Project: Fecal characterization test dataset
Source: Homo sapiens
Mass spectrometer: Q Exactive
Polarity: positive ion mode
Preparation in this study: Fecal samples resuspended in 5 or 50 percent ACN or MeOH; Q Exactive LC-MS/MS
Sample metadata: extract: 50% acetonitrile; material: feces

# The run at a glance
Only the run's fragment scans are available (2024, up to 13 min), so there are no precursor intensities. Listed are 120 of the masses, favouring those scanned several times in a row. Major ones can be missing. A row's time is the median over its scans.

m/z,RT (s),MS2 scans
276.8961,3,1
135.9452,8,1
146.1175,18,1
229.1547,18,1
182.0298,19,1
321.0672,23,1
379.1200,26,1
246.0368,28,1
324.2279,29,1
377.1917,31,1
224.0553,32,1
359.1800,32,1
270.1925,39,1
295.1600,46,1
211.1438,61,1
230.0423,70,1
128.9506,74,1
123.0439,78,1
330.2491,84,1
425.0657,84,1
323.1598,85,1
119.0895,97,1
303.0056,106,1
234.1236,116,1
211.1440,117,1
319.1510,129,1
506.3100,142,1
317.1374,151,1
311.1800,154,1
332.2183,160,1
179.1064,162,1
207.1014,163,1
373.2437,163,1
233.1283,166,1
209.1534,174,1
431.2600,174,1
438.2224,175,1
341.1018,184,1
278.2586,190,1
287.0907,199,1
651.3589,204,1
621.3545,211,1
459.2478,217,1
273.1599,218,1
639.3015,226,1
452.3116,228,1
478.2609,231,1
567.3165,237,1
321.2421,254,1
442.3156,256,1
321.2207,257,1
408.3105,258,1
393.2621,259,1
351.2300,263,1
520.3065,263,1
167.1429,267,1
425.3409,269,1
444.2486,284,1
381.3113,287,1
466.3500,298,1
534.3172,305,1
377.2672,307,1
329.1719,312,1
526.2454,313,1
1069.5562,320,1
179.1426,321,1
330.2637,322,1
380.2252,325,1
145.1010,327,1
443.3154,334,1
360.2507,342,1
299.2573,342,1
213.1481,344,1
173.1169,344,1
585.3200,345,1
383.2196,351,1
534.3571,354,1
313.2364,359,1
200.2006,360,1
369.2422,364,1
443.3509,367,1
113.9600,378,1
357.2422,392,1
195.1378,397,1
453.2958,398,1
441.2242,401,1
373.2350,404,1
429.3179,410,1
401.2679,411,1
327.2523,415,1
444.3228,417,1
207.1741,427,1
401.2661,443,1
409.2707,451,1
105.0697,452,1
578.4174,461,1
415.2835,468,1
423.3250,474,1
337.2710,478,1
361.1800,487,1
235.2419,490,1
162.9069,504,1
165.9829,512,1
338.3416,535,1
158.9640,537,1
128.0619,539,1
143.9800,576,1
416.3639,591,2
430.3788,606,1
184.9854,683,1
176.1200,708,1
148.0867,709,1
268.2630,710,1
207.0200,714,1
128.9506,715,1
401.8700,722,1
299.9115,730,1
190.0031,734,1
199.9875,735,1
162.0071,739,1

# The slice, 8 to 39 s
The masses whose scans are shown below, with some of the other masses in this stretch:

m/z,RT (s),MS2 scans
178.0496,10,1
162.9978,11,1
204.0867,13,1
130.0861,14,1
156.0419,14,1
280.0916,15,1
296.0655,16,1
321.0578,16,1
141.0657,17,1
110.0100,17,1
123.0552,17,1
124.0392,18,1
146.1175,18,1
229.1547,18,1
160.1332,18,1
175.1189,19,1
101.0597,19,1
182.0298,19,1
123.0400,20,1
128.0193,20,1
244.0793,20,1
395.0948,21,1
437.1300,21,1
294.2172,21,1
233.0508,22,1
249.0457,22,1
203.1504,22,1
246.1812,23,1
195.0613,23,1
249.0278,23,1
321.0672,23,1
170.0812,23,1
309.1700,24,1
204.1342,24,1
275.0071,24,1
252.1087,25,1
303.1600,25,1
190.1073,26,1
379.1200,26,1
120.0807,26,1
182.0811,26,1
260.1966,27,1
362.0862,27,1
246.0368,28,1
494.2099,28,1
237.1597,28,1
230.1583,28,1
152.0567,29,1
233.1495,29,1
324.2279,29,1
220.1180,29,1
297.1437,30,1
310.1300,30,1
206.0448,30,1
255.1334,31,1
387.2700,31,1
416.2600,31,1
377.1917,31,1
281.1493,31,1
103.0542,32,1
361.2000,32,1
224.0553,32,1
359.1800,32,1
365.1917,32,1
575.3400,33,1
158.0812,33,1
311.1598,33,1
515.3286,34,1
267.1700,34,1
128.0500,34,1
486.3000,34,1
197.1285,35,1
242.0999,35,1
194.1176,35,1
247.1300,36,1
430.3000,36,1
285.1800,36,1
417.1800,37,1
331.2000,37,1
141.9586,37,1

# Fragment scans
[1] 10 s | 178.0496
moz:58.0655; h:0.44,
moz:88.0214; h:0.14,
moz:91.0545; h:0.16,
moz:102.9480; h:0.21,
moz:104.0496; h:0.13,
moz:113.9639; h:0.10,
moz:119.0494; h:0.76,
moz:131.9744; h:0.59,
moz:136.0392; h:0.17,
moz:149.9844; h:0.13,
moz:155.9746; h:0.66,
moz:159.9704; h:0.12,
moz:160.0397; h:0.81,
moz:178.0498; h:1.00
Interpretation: The ion is C9H8NO3+.

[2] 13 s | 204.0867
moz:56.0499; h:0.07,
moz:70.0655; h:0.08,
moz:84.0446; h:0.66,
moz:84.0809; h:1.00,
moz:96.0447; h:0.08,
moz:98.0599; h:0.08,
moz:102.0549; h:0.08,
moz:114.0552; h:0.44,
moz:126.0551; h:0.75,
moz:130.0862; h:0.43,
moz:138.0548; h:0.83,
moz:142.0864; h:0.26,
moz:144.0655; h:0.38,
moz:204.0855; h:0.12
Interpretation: Tentatively N-acetylglucosamine, CC(=O)NC1C(O)OC(CO)C(O)C1O or a related isomer (C8H15NO6, [M+H-H2O]+). Estimated probability 0.60. Class: Organooxygen compounds.
Peak assignments:
56.0499: C3H6N+ (C5H8O5 lost)
70.0655: C4H8N+ (C4H6O5 lost)
84.0446: C4H6NO+ (C4H8O4 lost)
84.0809: C5H10N+ (C3H4O5 lost)
96.0447: C5H6NO+ (C3H8O4 lost)
98.0599: C5H8NO+ (C3H6O4 lost)
102.0549: C4H8NO2+ (C4H6O3 lost)
114.0552: C5H8NO2+ (C3H6O3 lost)
126.0551: C6H8NO2+ (C2H6O3 lost)
130.0862: C6H12NO2+ (C2H2O3 lost)
138.0548: C7H8NO2+
142.0864: C7H12NO2+ (CH2O3 lost)
144.0655: C6H10NO3+ (C2H4O2 lost)
204.0855: C8H14NO5+ precursor
Possible structures (probability):
N-acetylglucosamine, CC(=O)NC1C(O)OC(CO)C(O)C1O as [M+H-H2O]+: 0.37
CC1=NC2C(O1)OC(CO)C(O)C2O as [M+H]+: 0.07
N-Acetyl-D-Mannosamine, CC(=O)NC(C=O)C(O)C(O)C(O)CO as [M+H-H2O]+: 0.05
none of these: 0.51

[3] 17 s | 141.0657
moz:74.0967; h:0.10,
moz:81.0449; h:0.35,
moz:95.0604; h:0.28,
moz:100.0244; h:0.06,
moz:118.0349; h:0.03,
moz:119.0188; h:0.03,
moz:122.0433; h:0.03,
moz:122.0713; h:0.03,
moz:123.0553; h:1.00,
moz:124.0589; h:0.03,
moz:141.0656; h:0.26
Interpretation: [M+H]+ of C6H8N2O2; best candidate, uncertain: imidazole propionate, O=C(O)CCc1c[nH]cn1. Estimated probability 0.52. Class: Azoles.
Peak assignments:
81.0449: C4H5N2+ (C2H4O2 lost)
95.0604: C5H7N2+ (CH2O2 lost)
123.0553: C6H7N2O+ (H2O lost)
141.0656: C6H9N2O2+ precursor
Possible structures for C6H8N2O2 [M+H]+ (probability):
imidazole propionate, O=C(O)CCc1c[nH]cn1: 0.52
2-(1,2-dihydropyrazin-2-yl)acetic acid, O=C(O)CC1C=NC=CN1: 0.05
none of these: 0.43

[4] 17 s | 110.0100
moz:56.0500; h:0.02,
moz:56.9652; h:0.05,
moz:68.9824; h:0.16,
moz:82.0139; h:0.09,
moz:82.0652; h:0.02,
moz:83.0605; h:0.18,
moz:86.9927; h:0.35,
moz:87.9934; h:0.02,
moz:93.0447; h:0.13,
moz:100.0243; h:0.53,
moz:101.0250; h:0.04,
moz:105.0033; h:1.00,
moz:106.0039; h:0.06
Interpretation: No formula scored well. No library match.

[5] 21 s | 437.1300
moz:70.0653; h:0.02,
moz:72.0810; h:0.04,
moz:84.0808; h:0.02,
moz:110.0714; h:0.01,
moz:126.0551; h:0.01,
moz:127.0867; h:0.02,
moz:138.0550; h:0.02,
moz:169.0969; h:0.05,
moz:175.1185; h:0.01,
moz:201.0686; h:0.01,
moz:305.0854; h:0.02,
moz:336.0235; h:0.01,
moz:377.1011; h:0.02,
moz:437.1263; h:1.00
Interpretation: Low-mass fragments fit 169.0969 C8H13N2O2+, 138.0550 C7H8NO2+, 127.0867 C6H11N2O+, 126.0551 C6H8NO2+, 110.0714 C5H8N3+, 84.0808 C5H10N+, 72.0810 C4H10N+, 70.0653 C4H8N+. Tentative formulas, best first: C19H25N4O4S2+ 0.30. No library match.

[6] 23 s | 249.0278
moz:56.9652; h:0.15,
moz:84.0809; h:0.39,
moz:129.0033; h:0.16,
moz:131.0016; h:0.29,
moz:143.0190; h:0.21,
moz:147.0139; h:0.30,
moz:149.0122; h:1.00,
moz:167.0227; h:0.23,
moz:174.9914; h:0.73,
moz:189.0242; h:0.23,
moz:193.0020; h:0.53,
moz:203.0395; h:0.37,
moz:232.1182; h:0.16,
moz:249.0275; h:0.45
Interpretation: Low-mass fragments fit 84.0809 C5H10N+. No formula scored well. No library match.

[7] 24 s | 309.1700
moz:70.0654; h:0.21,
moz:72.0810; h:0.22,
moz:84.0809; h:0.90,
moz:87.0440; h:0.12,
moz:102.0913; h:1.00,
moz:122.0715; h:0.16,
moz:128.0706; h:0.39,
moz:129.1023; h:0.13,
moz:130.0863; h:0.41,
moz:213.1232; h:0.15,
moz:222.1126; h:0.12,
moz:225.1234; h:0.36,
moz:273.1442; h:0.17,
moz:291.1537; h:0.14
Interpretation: Low-mass fragments fit 130.0863 C6H12NO2+, 129.1023 C6H13N2O+, 128.0706 C6H10NO2+, 122.0715 C6H8N3+, 102.0913 C5H12NO+, 87.0440 C4H7O2+, 84.0809 C5H10N+, 72.0810 C4H10N+, 70.0654 C4H8N+. No formula scored well. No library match.

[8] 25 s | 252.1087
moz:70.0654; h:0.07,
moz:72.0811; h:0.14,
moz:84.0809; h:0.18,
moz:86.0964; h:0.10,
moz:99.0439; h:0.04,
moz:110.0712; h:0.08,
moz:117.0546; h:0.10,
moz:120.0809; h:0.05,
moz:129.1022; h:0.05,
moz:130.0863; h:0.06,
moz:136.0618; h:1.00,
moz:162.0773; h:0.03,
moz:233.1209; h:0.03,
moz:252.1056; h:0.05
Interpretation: Likely Deoxyadenosine, Nc1ncnc2c1ncn2C1CC(O)C(CO)O1 or a close isomer (C10H13N5O3, [M+H]+). Estimated probability 0.82.
Peak assignments:
70.0654: C4H8N+ (C6H6N4O3 lost)
72.0811: C4H10N+ (C6H4N4O3 lost)
84.0809: C5H10N+ (C5H4N4O3 lost)
99.0439: C5H7O2+ (C5H7N5O lost)
110.0712: C5H8N3+ (C5H6N2O3 lost)
117.0546: C5H9O3+ (C5H5N5 lost)
120.0809: C8H10N+ (C2H4N4O3 lost)
130.0863: C6H12NO2+ (C4H2N4O lost)
136.0618: C5H6N5+ (C5H8O3 lost)
Possible structures for C10H13N5O3 [M+H]+ (probability):
Deoxyadenosine, Nc1ncnc2c1ncn2C1CC(O)C(CO)O1: 0.48
none of these: 0.52

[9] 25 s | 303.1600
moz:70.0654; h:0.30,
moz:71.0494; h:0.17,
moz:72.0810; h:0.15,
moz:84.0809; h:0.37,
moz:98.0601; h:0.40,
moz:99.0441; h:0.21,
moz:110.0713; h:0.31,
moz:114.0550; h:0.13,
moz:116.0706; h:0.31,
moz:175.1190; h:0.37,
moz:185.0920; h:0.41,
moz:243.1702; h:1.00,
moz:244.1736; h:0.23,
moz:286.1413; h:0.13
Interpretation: Low-mass fragments fit 116.0706 C5H10NO2+, 114.0550 C5H8NO2+, 110.0713 C5H8N3+, 99.0441 C5H7O2+, 98.0601 C5H8NO+, 84.0809 C5H10N+, 72.0810 C4H10N+, 71.0494 C4H7O+, 70.0654 C4H8N+. No formula scored well. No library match.

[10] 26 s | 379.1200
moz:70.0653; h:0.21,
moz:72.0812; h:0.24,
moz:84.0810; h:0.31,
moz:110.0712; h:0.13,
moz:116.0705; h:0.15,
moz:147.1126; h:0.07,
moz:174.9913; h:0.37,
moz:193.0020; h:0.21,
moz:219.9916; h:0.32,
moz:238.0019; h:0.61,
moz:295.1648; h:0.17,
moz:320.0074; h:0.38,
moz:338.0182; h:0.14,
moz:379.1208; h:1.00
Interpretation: Low-mass fragments fit 147.1126 C6H15N2O2+, 116.0705 C5H10NO2+, 110.0712 C5H8N3+, 84.0810 C5H10N+, 72.0812 C4H10N+, 70.0653 C4H8N+. No formula scored well. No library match.

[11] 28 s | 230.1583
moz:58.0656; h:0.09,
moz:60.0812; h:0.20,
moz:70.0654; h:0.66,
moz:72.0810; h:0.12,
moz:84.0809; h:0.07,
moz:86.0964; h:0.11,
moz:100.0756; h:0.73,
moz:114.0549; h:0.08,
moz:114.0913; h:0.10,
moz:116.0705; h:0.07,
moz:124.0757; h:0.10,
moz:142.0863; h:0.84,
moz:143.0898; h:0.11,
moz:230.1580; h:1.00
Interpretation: Low-mass fragments fit 114.0913 C6H12NO+, 100.0756 C5H10NO+, 86.0964 C5H12N+, 84.0809 C5H10N+, 72.0810 C4H10N+, 70.0654 C4H8N+, 60.0812 C3H10N+, 58.0656 C3H8N+. No formula scored well. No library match.

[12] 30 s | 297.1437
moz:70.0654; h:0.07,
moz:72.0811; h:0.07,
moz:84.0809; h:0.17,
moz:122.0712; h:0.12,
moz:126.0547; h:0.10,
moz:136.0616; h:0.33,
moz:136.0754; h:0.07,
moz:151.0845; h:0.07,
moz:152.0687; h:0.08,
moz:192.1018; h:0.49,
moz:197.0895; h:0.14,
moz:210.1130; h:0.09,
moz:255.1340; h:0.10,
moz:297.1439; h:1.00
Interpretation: Likely formula C14H20N2O5 ([M+H]+, ion C14H21N2O5+). Estimated probability 0.90. Class: Carboxylic acids and derivatives. A better scan would help confirm this.
Peak assignments:
70.0654: C4H8N+
72.0811: C4H10N+
84.0809: C5H10N+
126.0547: C6H8NO2+ (C8H13NO3 lost)
136.0754: C8H10NO+ (C6H11NO4 lost)
192.1018: C11H14NO2+ (C3H7NO3 lost)
210.1130: C11H16NO3+ (C3H5NO2 lost)
255.1340: C12H19N2O4+ (C2H2O lost)
297.1439: C14H21N2O5+ precursor
Possible structures for C14H20N2O5 [M+H]+ (probability):
CC(=O)NC(CCCCn1cc(O)c(=O)cc1C)C(=O)O (in silico): 0.07
CC(=O)NC(CCCCn1ccc(=O)c(O)c1C)C(=O)O (in silico): 0.05
CC(=O)NC(CCCCNCC(=O)c1ccco1)C(=O)O (in silico): 0.04
none of these: 0.84

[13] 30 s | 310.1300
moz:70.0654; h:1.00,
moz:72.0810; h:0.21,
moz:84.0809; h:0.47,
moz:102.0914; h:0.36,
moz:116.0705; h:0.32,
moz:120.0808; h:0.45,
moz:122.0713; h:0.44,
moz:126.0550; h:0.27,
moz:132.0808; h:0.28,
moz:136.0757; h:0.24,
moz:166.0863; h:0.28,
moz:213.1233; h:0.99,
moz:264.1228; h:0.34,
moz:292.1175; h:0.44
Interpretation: Tentative composition C15H20NO6+. Estimated probability 0.80.
Peak assignments:
70.0654: C4H8N+
72.0810: C4H10N+
84.0809: C5H10N+
102.0914: C5H12NO+
116.0705: C5H10NO2+ (C10H10O4 lost)
120.0808: C8H10N+ (C7H10O6 lost)
126.0550: C6H8NO2+ (C9H12O4 lost)
132.0808: C9H10N+ (C6H10O6 lost)
136.0757: C8H10NO+ (C7H10O5 lost)
166.0863: C9H12NO2+ (C6H8O4 lost)
264.1228: C14H18NO4+ (CH2O2 lost)
292.1175: C15H18NO5+ (H2O lost)

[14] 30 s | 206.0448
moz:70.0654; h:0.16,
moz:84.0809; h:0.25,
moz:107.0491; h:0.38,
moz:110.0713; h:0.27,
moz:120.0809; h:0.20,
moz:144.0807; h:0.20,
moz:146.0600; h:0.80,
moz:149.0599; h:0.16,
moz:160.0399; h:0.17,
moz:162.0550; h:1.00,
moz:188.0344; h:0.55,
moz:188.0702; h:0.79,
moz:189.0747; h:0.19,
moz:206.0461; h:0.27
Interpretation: Tentative composition C10H8NO4+. Estimated probability 0.72.
Peak assignments:
107.0491: C7H7O+ (C3HNO3 lost)
160.0399: C9H6NO2+ (CH2O2 lost)
162.0550: C9H8NO2+ (CO2 lost)
188.0344: C10H6NO3+ (H2O lost)
206.0461: C10H8NO4+ precursor

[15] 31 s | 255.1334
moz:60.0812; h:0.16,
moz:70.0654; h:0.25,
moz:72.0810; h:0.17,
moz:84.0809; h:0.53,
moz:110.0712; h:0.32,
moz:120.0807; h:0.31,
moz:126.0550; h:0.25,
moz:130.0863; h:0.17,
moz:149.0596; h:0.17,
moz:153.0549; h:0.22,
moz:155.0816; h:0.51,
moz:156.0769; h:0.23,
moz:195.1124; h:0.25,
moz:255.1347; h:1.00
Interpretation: Tentative composition C12H19N2O4+. Possibly formed in the source. Estimated probability 0.69.
Peak assignments:
60.0812: C3H10N+ (C9H9NO4 lost)
70.0654: C4H8N+ (C8H11NO4 lost)
72.0810: C4H10N+ (C8H9NO4 lost)
84.0809: C5H10N+ (C7H9NO4 lost)
120.0807: C8H10N+ (C4H9NO4 lost)
126.0550: C6H8NO2+ (C6H11NO2 lost)
130.0863: C6H12NO2+ (C6H7NO2 lost)
149.0596: C9H9O2+ (C3H10N2O2 lost)
153.0549: C8H9O3+ (C4H10N2O lost)
155.0816: C7H11N2O2+ (C5H8O2 lost)
195.1124: C10H15N2O2+ (C2H4O2 lost)
255.1347: C12H19N2O4+ precursor

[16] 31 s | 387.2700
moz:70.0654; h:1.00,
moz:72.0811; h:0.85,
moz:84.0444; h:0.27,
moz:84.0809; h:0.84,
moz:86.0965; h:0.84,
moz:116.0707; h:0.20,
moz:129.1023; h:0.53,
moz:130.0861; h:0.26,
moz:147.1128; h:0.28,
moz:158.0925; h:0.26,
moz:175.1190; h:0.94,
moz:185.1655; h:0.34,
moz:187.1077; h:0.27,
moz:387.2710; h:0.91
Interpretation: Tentatively isoleucylvalylarginine, CCC(C)C(N)C(=O)NC(C(=O)NC(CCCN=C(N)N)C(=O)O)C(C)C or a related isomer (C17H34N6O4, [M+H]+). Estimated probability 0.52.
Peak assignments:
70.0654: C4H8N+
72.0811: C4H10N+
84.0444: C4H6NO+
84.0809: C5H10N+
86.0965: C5H12N+
116.0707: C5H10NO2+
129.1023: C6H13N2O+
130.0861: C6H12NO2+
147.1128: C6H15N2O2+
158.0925: C6H12N3O2+
175.1190: C6H15N4O2+
185.1655: C10H21N2O+
187.1077: C8H15N2O3+
387.2710: C17H35N6O4+ precursor
Possible structures for C17H34N6O4 [M+H]+ (probability):
isoleucylvalylarginine, CCC(C)C(N)C(=O)NC(C(=O)NC(CCCN=C(N)N)C(=O)O)C(C)C: 0.19
leucylvalylarginine, CC(C)CC(N)C(=O)NC(C(=O)NC(CCCNC(=N)N)C(=O)O)C(C)C: 0.08
valylleucylarginine, CC(C)CC(NC(=O)C(N)C(C)C)C(=O)NC(CCCN=C(N)N)C(=O)O: 0.05
VIR, CCC(C)C(NC(=O)C(N)C(C)C)C(=O)NC(CCCN=C(N)N)C(=O)O: 0.05
none of these: 0.63

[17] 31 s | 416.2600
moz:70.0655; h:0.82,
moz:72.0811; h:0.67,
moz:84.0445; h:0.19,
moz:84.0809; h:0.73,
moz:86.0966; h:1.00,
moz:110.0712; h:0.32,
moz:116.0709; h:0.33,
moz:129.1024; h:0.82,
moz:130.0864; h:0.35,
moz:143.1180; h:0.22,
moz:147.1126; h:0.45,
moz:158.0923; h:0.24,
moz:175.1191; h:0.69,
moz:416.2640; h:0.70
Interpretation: Low-mass fragments fit 158.0923 C6H12N3O2+, 147.1126 C6H15N2O2+, 143.1180 C7H15N2O+, 130.0864 C6H12NO2+, 129.1024 C6H13N2O+, 116.0709 C5H10NO2+, 110.0712 C5H8N3+, 86.0966 C5H12N+, 84.0809 C5H10N+, 84.0445 C4H6NO+, 72.0811 C4H10N+, 70.0655 C4H8N+. No formula scored well. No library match. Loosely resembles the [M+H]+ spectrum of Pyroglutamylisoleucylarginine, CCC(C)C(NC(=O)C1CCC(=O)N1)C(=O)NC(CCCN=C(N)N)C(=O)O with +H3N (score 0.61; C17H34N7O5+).

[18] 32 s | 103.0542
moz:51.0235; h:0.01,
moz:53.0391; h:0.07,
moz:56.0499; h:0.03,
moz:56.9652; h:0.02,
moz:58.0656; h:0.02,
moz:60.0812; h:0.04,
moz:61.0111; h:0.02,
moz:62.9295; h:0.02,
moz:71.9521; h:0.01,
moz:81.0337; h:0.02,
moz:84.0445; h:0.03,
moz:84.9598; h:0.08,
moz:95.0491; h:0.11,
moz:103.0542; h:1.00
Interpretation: The ion is C8H7+. A better scan would help confirm this.

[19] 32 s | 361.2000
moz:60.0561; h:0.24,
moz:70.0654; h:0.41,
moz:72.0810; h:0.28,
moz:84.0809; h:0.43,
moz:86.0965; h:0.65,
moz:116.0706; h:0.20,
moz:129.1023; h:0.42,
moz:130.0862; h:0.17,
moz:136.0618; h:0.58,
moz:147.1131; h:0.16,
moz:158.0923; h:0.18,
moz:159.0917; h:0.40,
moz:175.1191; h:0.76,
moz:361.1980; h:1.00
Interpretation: Low-mass fragments fit 159.0917 C10H11N2+, 158.0923 C6H12N3O2+, 147.1131 C6H15N2O2+, 136.0618 C5H6N5+, 130.0862 C6H12NO2+, 129.1023 C6H13N2O+, 116.0706 C5H10NO2+, 86.0965 C5H12N+, 84.0809 C5H10N+, 72.0810 C4H10N+, 70.0654 C4H8N+. No formula scored well. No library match.

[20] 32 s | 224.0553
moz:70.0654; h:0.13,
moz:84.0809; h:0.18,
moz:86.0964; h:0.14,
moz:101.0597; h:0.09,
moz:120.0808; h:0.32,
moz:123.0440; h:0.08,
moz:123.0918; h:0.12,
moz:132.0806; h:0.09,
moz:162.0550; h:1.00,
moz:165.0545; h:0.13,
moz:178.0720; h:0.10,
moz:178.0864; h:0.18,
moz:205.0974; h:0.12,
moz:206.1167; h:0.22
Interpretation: Likely formula C10H9NO5 ([M+H]+, ion C10H10NO5+). A better scan would help confirm this. Estimated probability 0.87.
Peak assignments:
123.0440: C7H7O2+ (C3H3NO3 lost)
162.0550: C9H8NO2+ (CH2O3 lost)
165.0545: C9H9O3+ (CHNO2 lost)
Possible structures for C10H9NO5 [M+H]+ (probability):
2,3-dihydro-3,5-dihydroxy-2-oxo-3-indoleacetic acid, O=C(O)CC1(O)C(=O)Nc2ccc(O)cc21: 0.36
CC1(OC(=O)O)CC2=CC(=O)C(=O)C=C2N1: 0.04
4,6-dihydroxy-2-oxo-1,3-dihydroquinoline-4-carboxylic acid, O=C1CC(O)(C(=O)O)c2cc(O)ccc2N1: 0.03
none of these: 0.57

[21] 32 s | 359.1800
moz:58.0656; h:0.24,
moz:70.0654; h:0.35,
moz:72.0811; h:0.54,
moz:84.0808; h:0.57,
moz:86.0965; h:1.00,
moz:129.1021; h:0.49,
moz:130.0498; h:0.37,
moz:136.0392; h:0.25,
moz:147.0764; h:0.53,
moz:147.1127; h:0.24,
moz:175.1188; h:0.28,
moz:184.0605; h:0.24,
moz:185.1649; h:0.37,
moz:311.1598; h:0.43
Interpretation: Tentative composition C16H27N2O7+. A better scan would help confirm this. Estimated probability 0.75.
Peak assignments:
58.0656: C3H8N+
70.0654: C4H8N+
72.0811: C4H10N+
84.0808: C5H10N+
86.0965: C5H12N+
129.1021: C6H13N2O+
130.0498: C5H8NO3+
136.0392: C7H6NO2+
147.0764: C5H11N2O3+
147.1127: C6H15N2O2+
184.0605: C8H10NO4+ (C8H17NO3 lost)
185.1649: C10H21N2O+ (C6H6O6 lost)
311.1598: C15H23N2O5+ (CH4O2 lost)

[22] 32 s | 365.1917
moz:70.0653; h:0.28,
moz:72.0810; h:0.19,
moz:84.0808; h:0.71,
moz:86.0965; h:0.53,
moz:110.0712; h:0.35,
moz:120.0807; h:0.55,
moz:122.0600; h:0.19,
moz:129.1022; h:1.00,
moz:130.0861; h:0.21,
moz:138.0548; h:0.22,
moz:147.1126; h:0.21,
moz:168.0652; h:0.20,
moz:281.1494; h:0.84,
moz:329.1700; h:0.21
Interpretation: Tentative composition C15H29N2O8+. A better scan would help confirm this. Estimated probability 0.70.
Peak assignments:
70.0653: C4H8N+
72.0810: C4H10N+
84.0808: C5H10N+
86.0965: C5H12N+
120.0807: C8H10N+
122.0600: C7H8NO+
129.1022: C6H13N2O+
130.0861: C6H12NO2+
138.0548: C7H8NO2+
147.1126: C6H15N2O2+
168.0652: C8H10NO3+
281.1494: C14H21N2O4+
329.1700: C15H25N2O6+ (2 H2O lost)

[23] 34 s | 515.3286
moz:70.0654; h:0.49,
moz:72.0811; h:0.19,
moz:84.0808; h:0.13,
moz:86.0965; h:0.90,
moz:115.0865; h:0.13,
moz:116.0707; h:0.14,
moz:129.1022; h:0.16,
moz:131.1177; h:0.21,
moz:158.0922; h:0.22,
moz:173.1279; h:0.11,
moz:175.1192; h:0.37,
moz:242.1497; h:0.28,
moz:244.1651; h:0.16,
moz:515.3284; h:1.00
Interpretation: Tentative composition C22H43N8O6+. Estimated probability 0.71.
Peak assignments:
70.0654: C4H8N+
72.0811: C4H10N+
84.0808: C5H10N+
86.0965: C5H12N+
115.0865: C5H11N2O+
116.0707: C5H10NO2+
129.1022: C6H13N2O+
131.1177: C6H15N2O+
158.0922: C6H12N3O2+
173.1279: C8H17N2O2+
175.1192: C6H15N4O2+
242.1497: C11H20N3O3+
244.1651: C11H22N3O3+
515.3284: C22H43N8O6+ precursor

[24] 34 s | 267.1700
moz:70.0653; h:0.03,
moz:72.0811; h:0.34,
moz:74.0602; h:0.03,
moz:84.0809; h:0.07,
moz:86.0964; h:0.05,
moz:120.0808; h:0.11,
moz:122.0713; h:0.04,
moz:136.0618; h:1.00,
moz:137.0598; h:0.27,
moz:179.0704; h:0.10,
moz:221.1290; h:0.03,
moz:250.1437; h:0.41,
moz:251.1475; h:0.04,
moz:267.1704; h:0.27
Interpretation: Tentative composition C14H23N2O3+. Estimated probability 0.79.
Peak assignments:
72.0811: C4H10N+ (C10H13NO3 lost)
84.0809: C5H10N+ (C9H13NO3 lost)
86.0964: C5H12N+ (C9H11NO3 lost)
120.0808: C8H10N+ (C6H13NO3 lost)
137.0598: C8H9O2+ (C6H14N2O lost)
179.0704: C10H11O3+ (C4H12N2 lost)
250.1437: C14H20NO3+ (NH3 lost)
267.1704: C14H23N2O3+ precursor

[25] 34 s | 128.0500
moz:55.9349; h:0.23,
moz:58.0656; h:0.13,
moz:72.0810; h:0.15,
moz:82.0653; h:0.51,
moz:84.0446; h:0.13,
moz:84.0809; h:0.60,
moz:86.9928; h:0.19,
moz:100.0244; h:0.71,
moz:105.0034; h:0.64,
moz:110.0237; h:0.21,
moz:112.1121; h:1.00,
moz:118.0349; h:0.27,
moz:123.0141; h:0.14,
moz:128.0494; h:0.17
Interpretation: No formula scored well. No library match.

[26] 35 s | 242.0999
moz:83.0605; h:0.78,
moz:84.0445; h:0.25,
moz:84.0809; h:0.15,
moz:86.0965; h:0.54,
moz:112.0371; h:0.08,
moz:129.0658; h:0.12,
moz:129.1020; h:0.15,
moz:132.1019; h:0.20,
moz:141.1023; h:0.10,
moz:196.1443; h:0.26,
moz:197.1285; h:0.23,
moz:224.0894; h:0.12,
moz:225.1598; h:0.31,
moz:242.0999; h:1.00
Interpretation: The ion is C9H17NNaO5+.

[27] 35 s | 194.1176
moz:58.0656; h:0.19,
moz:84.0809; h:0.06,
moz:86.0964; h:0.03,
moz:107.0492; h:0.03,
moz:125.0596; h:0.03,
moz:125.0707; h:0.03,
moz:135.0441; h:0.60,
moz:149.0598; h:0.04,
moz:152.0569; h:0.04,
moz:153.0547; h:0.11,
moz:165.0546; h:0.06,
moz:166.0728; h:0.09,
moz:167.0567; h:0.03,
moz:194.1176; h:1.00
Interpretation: Likely formula C11H15NO2 ([M+H]+, ion C11H16NO2+). Estimated probability 0.90.
Peak assignments:
58.0656: C3H8N+ (C8H8O2 lost)
84.0809: C5H10N+ (C6H6O2 lost)
86.0964: C5H12N+ (C6H4O2 lost)
107.0492: C7H7O+ (C4H9NO lost)
125.0596: C7H9O2+ (C4H7N lost)
135.0441: C8H7O2+ (C3H9N lost)
149.0598: C9H9O2+ (C2H7N lost)
194.1176: C11H16NO2+ precursor

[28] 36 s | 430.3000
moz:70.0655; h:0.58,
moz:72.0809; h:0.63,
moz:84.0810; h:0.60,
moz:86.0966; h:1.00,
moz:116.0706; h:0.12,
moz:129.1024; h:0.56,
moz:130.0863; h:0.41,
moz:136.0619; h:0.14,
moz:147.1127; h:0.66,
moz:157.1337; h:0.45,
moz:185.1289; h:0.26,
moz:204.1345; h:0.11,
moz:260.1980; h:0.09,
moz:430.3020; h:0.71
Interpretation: Tentatively CCC(C)C(N)C(=O)NC(C(=O)NC(C)C(=O)NC(CCCCN)C(=O)O)C(C)C or a related isomer (C20H39N5O5, [M+H]+). Estimated probability 0.52.
Peak assignments:
70.0655: C4H8N+
72.0809: C4H10N+
84.0810: C5H10N+
86.0966: C5H12N+
116.0706: C5H10NO2+
129.1024: C6H13N2O+
130.0863: C6H12NO2+
136.0619: C5H6N5+
147.1127: C6H15N2O2+
157.1337: C8H17N2O+
185.1289: C9H17N2O2+
204.1345: C8H18N3O3+
430.3020: C20H40N5O5+ precursor

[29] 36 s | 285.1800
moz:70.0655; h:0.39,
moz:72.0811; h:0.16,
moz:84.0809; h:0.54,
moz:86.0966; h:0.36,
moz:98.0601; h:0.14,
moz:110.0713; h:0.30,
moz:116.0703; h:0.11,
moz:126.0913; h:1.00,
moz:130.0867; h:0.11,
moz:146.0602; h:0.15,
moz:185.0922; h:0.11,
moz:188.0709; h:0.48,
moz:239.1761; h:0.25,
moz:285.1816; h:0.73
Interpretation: Likely formula C14H24N2O4 ([M+H]+, ion C14H25N2O4+). Estimated probability 0.81.
Peak assignments:
70.0655: C4H8N+
72.0811: C4H10N+
84.0809: C5H10N+
86.0966: C5H12N+ (C9H13NO4 lost)
98.0601: C5H8NO+ (C9H17NO3 lost)
116.0703: C5H10NO2+ (C9H15NO2 lost)
126.0913: C7H12NO+ (C7H13NO3 lost)
130.0867: C6H12NO2+ (C8H13NO2 lost)
146.0602: C9H8NO+
185.0922: C8H13N2O3+ (C6H12O lost)
239.1761: C13H23N2O2+ (CH2O2 lost)
285.1816: C14H25N2O4+ precursor
Possible structures for C14H24N2O4 [M+H]+ (probability):
CCC(C)C(NC(=O)C1CCCN(C(C)=O)C1)C(=O)O: 0.14
none of these: 0.86

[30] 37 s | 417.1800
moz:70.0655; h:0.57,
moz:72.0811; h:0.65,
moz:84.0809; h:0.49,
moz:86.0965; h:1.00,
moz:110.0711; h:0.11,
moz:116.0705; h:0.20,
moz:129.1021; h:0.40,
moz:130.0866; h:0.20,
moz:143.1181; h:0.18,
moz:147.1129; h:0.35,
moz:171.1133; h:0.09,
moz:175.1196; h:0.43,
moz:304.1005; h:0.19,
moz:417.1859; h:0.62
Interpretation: Tentative formulas, best first: C25H25N2O4+ 0.67; C17H29N4O6S+ 0.13. The first would be C25H24N2O4 as [M+H]+. Under C25H25N2O4+: assigned product ions: 171.1133 C8H15N2O2+, 147.1129 C6H15N2O2+, 143.1181 C7H15N2O+, 130.0866 C6H12NO2+, 129.1021 C6H13N2O+, 116.0705 C5H10NO2+, 86.0965 C5H12N+, 84.0809 C5H10N+, 72.0811 C4H10N+, 70.0655 C4H8N+. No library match.

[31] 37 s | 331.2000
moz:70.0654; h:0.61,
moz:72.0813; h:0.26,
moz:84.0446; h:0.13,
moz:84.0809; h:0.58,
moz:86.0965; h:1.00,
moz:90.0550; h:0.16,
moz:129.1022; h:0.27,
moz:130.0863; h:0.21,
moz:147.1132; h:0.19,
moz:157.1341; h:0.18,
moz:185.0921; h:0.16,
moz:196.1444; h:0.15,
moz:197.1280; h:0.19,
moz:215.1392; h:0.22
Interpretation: Low-mass fragments fit 157.1341 C8H17N2O+, 147.1132 C6H15N2O2+, 130.0863 C6H12NO2+, 129.1022 C6H13N2O+, 90.0550 C3H8NO2+, 86.0965 C5H12N+, 84.0809 C5H10N+, 84.0446 C4H6NO+, 72.0813 C4H10N+, 70.0654 C4H8N+. Tentative formulas, best first: C19H27N2O3+ 0.15. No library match.

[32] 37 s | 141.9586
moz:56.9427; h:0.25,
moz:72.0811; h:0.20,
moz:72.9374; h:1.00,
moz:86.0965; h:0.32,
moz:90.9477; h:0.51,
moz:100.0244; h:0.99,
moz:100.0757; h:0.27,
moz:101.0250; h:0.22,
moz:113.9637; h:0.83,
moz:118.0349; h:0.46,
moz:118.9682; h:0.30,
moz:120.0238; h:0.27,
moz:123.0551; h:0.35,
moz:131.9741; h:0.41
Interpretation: Reads as inorganic or metal-containing ion. Estimated probability 0.80.

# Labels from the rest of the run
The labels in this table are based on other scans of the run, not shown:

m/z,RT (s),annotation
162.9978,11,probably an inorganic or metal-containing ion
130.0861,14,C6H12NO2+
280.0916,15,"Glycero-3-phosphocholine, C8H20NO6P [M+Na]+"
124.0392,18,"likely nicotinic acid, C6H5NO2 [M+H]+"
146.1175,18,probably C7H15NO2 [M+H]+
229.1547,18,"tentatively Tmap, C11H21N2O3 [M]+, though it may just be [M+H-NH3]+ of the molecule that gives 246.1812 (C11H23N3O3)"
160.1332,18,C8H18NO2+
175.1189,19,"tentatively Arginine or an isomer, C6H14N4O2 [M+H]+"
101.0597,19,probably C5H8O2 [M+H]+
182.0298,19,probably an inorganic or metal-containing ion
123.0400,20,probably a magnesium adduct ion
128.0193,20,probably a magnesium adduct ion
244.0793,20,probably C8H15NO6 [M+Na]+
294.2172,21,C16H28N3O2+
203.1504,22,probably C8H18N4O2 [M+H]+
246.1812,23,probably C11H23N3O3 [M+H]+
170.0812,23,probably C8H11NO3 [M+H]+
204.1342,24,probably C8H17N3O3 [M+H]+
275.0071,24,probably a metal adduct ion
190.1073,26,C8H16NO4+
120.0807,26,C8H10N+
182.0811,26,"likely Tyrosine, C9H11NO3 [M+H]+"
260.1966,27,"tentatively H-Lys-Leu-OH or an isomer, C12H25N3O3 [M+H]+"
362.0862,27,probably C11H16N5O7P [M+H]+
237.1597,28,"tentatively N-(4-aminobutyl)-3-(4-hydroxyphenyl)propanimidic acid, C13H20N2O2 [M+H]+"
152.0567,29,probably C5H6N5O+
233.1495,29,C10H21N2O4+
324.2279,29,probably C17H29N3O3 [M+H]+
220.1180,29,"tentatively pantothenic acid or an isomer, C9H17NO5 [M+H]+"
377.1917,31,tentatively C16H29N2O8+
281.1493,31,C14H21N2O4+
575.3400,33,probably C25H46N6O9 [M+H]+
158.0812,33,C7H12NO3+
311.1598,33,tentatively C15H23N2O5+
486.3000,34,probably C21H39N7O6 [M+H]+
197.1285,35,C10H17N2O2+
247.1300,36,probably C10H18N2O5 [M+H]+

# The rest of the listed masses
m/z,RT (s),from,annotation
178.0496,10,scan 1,probably C9H8NO3+
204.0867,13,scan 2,"tentatively N-acetylglucosamine or an isomer, C8H15NO6 [M+H-H2O]+"
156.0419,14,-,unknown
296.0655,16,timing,probably [M+K]+ of the molecule that gives 280.0916 (Glycero-3-phosphocholine)
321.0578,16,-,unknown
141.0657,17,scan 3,"tentatively imidazole propionate, C6H8N2O2 [M+H]+"
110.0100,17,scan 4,unknown
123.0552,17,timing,probably [M+H-H2O]+ of the molecule that gives 141.0657 (tentatively imidazole propionate)
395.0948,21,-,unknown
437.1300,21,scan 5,unknown
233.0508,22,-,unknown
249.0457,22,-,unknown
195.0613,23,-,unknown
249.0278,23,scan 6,unknown
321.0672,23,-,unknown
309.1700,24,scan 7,unknown
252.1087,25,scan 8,"likely Deoxyadenosine or an isomer, C10H13N5O3 [M+H]+"
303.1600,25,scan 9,unknown
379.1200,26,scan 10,unknown
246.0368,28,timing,probably [M+Na]+ of the molecule that gives 224.0553 (C10H9NO5)
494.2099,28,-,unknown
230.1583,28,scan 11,unknown
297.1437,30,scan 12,probably C14H20N2O5 [M+H]+
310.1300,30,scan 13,tentatively C15H20NO6+
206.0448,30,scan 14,tentatively C10H8NO4+
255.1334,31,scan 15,tentatively C12H19N2O4+
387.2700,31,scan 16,"tentatively isoleucylvalylarginine or an isomer, C17H34N6O4 [M+H]+"
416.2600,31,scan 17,unknown
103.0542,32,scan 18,probably C8H7+
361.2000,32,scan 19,unknown
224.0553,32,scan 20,probably C10H9NO5 [M+H]+
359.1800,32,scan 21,tentatively C16H27N2O7+
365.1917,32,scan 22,tentatively C15H29N2O8+
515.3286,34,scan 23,tentatively C22H43N8O6+
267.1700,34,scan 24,tentatively C14H23N2O3+
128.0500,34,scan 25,unknown
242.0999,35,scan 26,probably C9H17NNaO5+
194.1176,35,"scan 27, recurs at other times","probably C11H15NO2 [M+H]+ (perhaps background, or a peak's tail)"
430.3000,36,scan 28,"tentatively CCC(C)C(N)C(=O)NC(C(=O)NC(C)C(=O)NC(CCCCN)C(=O)O)C(C)C or an isomer, C20H39N5O5 [M+H]+"
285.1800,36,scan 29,probably C14H24N2O4 [M+H]+
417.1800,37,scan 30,unknown
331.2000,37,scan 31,unknown
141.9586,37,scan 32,probably an inorganic or metal-containing ion

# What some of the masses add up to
- At 15 s, 2 masses probably come from one molecule, Glycero-3-phosphocholine (C8H20NO6P): 280.0916 [M+Na]+ and 296.0655 [M+K]+.
- At 17 s, 2 masses probably come from one molecule, tentatively imidazole propionate (C6H8N2O2): 141.0657 [M+H]+ and 123.0552 [M+H-H2O]+.
- At 32 s, 2 masses probably come from one molecule, C10H9NO5: 224.0553 [M+H]+ and 246.0368 [M+Na]+.